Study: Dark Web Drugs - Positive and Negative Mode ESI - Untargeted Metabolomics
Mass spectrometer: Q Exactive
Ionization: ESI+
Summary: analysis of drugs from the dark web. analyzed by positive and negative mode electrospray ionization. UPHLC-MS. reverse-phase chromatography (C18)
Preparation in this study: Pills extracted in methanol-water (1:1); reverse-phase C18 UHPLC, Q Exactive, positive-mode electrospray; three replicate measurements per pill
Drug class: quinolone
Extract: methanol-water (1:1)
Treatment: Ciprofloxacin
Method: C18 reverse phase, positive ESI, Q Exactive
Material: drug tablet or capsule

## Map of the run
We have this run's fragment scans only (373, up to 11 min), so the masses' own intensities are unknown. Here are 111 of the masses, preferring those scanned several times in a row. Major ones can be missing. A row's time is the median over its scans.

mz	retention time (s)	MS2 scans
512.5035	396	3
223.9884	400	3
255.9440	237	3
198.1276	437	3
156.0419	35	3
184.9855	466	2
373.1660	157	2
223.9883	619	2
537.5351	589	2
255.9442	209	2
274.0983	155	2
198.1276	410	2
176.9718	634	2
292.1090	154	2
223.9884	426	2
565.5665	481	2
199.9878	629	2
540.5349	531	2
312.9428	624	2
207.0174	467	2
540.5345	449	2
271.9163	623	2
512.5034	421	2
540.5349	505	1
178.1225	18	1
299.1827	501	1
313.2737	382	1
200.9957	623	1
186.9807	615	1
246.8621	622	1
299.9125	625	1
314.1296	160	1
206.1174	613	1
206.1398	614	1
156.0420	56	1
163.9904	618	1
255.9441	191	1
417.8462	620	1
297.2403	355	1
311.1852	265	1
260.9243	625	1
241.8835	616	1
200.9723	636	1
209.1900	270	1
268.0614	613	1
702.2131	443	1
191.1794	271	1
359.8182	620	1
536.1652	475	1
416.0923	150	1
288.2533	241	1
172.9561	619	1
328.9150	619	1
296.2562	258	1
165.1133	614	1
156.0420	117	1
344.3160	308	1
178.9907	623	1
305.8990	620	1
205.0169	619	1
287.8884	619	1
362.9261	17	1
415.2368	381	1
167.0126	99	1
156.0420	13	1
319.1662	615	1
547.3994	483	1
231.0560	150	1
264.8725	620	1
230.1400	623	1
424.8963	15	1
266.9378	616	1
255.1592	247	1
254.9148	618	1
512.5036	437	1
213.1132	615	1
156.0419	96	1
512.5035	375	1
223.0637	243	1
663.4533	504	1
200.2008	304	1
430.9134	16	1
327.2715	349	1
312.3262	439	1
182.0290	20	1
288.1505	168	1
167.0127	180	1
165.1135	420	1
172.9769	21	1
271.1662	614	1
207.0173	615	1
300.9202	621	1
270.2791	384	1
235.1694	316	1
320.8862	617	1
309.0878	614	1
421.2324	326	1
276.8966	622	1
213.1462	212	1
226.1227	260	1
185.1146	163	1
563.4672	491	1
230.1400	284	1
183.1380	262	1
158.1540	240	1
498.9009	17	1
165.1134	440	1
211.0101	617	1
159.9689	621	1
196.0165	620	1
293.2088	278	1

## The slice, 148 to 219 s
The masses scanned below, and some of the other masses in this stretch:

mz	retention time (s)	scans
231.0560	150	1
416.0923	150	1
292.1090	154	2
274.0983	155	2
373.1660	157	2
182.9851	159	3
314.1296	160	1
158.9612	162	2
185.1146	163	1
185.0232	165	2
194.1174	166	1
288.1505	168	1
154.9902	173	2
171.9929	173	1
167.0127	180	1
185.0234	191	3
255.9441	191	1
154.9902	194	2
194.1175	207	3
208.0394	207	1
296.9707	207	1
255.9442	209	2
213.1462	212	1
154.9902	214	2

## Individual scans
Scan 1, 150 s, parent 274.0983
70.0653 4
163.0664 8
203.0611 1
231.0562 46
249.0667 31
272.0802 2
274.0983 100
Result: Likely metal adduct ion.

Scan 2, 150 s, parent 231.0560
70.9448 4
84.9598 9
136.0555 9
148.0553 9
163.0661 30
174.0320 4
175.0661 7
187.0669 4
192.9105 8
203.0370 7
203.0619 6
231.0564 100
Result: Losses from the precursor: CO to 203.0619, CO2 to 187.0669. No formula scored well. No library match.

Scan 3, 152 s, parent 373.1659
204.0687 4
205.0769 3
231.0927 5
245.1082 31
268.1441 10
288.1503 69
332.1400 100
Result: Ion formula probably C19H22FN4O3+.
Assigned peaks:
- 231.0927 C13H12FN2O+
- 268.1441 C16H18N3O+
- 332.1400 C17H19FN3O3+ (loss of C2H3N)

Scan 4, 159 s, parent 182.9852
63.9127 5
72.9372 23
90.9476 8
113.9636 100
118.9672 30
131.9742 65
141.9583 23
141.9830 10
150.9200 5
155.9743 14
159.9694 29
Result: Likely inorganic or metal-containing ion.

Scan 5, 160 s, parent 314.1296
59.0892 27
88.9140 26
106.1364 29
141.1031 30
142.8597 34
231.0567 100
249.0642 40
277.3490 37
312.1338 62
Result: The ion is C17H17FN3O2+. Another ion of the same compound would help confirm this. Much of the strong signal is not assigned to this ion.

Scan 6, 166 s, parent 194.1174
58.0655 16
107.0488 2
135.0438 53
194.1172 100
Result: Tentatively (4-carboxyphenyl)methyl-trimethylazanium, C[N+](C)(C)Cc1ccc(C(=O)O)cc1 (C11H16NO2, [M]+).
Possible structures for C11H16NO2 [M]+ (probability):
- 58% (4-carboxyphenyl)methyl-trimethylazanium, C[N+](C)(C)Cc1ccc(C(=O)O)cc1
- 6% (3-carboxyphenyl)methyl-trimethylazanium, C[N+](C)(C)Cc1cccc(C(=O)O)c1
- 36% not listed
Assigned peaks:
- 58.0655 C3H8N+
- 135.0438 C8H7O2+ (loss of C3H9N)
- 194.1172 precursor

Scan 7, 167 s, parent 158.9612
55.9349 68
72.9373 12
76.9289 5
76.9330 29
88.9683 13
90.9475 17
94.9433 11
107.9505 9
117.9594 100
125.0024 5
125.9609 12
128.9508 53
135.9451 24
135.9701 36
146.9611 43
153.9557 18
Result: Likely inorganic or metal-containing ion.

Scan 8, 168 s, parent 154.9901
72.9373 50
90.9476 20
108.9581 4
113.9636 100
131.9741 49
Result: Likely inorganic or metal-containing ion.

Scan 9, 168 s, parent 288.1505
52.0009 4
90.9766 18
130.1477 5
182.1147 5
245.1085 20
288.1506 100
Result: Tentatively 1-cyclopropyl-6-fluoro-7-piperazin-1-ylquinolin-4-one, O=c1ccn(C2CC2)c2cc(N3CCNCC3)c(F)cc12 (C16H18FN3O, [M+H]+).

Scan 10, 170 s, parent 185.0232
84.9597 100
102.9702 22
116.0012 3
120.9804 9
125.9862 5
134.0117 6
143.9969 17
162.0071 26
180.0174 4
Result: Reads as calcium adduct ion (CaC5H9N2O3+).

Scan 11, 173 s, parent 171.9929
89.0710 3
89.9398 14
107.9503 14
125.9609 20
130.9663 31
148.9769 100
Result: Likely inorganic or metal-containing ion.

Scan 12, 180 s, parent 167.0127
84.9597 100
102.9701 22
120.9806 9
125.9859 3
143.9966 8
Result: Reads as calcium adduct ion (CaC5H7N2O2+).

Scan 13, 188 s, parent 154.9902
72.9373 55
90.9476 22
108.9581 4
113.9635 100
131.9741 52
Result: Likely inorganic or metal-containing ion.

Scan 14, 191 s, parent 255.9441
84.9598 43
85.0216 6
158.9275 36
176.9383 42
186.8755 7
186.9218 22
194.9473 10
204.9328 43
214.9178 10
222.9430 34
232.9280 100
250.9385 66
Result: Likely inorganic or metal-containing ion.

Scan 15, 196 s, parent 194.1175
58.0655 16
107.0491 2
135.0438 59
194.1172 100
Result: Tentatively (4-carboxyphenyl)methyl-trimethylazanium, C[N+](C)(C)Cc1ccc(C(=O)O)cc1 (C11H16NO2, [M]+).
Possible structures for C11H16NO2 [M]+ (probability):
- 58% (4-carboxyphenyl)methyl-trimethylazanium, C[N+](C)(C)Cc1ccc(C(=O)O)cc1
- 6% (3-carboxyphenyl)methyl-trimethylazanium, C[N+](C)(C)Cc1cccc(C(=O)O)c1
- 36% not listed
Assigned peaks:
- 58.0655 C3H8N+
- 135.0438 C8H7O2+ (loss of C3H9N)
- 194.1172 precursor

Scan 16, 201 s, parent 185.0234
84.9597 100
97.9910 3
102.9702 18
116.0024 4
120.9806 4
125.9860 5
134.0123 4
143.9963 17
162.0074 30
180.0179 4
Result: Reads as calcium adduct ion (CaC5H9N2O3+).

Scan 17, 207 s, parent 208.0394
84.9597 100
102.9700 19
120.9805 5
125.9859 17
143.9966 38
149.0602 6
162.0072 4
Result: Reads as calcium adduct ion (CaC7H10N3O2+).

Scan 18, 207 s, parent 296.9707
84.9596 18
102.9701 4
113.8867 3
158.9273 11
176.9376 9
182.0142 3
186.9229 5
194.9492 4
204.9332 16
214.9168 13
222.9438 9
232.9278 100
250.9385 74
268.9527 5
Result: Likely inorganic or metal-containing ion.

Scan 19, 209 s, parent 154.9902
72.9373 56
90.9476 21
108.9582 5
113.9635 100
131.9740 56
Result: Likely inorganic or metal-containing ion.

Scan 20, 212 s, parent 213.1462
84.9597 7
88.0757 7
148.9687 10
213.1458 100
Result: Likely inorganic or metal-containing ion. A better scan would help confirm this.

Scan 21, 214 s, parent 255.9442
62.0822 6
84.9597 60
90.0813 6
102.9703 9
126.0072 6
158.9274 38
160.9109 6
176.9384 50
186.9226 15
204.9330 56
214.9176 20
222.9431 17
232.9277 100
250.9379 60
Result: Likely inorganic or metal-containing ion.

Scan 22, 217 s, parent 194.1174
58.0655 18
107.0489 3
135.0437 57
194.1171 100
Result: Tentatively (4-carboxyphenyl)methyl-trimethylazanium, C[N+](C)(C)Cc1ccc(C(=O)O)cc1 (C11H16NO2, [M]+).
Possible structures for C11H16NO2 [M]+ (probability):
- 58% (4-carboxyphenyl)methyl-trimethylazanium, C[N+](C)(C)Cc1ccc(C(=O)O)cc1
- 6% (3-carboxyphenyl)methyl-trimethylazanium, C[N+](C)(C)Cc1cccc(C(=O)O)c1
- 36% not listed
Assigned peaks:
- 58.0655 C3H8N+
- 107.0489 C7H7O+ (loss of C4H9NO)
- 135.0437 C8H7O2+ (loss of C3H9N)
- 194.1171 precursor

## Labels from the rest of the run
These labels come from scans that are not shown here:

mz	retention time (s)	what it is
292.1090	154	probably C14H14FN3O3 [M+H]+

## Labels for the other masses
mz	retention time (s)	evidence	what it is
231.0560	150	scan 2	unassigned
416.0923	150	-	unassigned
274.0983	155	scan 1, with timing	probably [M+H-H2O]+ of the molecule that gives 292.1090 (C14H14FN3O3)
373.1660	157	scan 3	tentatively C19H22FN4O3+
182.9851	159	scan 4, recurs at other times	probably an inorganic or metal-containing ion (perhaps background, or a peak's tail)
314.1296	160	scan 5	probably C17H17FN3O2+ (the spectrum may be mixed)
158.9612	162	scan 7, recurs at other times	probably an inorganic or metal-containing ion (perhaps background, or a peak's tail)
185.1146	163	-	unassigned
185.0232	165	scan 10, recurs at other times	probably a calcium adduct ion (perhaps background, or a peak's tail)
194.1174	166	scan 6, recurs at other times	tentatively (4-carboxyphenyl)methyl-trimethylazanium, C11H16NO2 [M]+, usually a lab contaminant (perhaps background, or a peak's tail)
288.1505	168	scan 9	tentatively 1-cyclopropyl-6-fluoro-7-piperazin-1-ylquinolin-4-one, C16H18FN3O [M+H]+
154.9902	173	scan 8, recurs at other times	probably an inorganic or metal-containing ion (perhaps background, or a peak's tail)
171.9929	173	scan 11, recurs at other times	probably an inorganic or metal-containing ion (perhaps background, or a peak's tail)
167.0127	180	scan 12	probably a calcium adduct ion
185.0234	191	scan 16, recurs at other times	probably a calcium adduct ion (perhaps background, or a peak's tail)
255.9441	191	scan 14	probably an inorganic or metal-containing ion
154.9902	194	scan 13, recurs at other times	probably an inorganic or metal-containing ion (perhaps background, or a peak's tail)
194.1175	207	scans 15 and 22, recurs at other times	tentatively (4-carboxyphenyl)methyl-trimethylazanium, C11H16NO2 [M]+, usually a lab contaminant (perhaps background, or a peak's tail)
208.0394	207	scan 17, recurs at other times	probably a calcium adduct ion (perhaps background, or a peak's tail)
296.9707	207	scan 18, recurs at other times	probably an inorganic or metal-containing ion (perhaps background, or a peak's tail)
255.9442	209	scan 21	probably an inorganic or metal-containing ion
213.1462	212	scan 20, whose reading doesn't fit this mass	unassigned
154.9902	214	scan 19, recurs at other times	probably an inorganic or metal-containing ion (perhaps background, or a peak's tail)

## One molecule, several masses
- At 154 s, 2 masses probably come from one molecule, C14H14FN3O3: 292.1090 [M+H]+ and 274.0983 [M+H-H2O]+.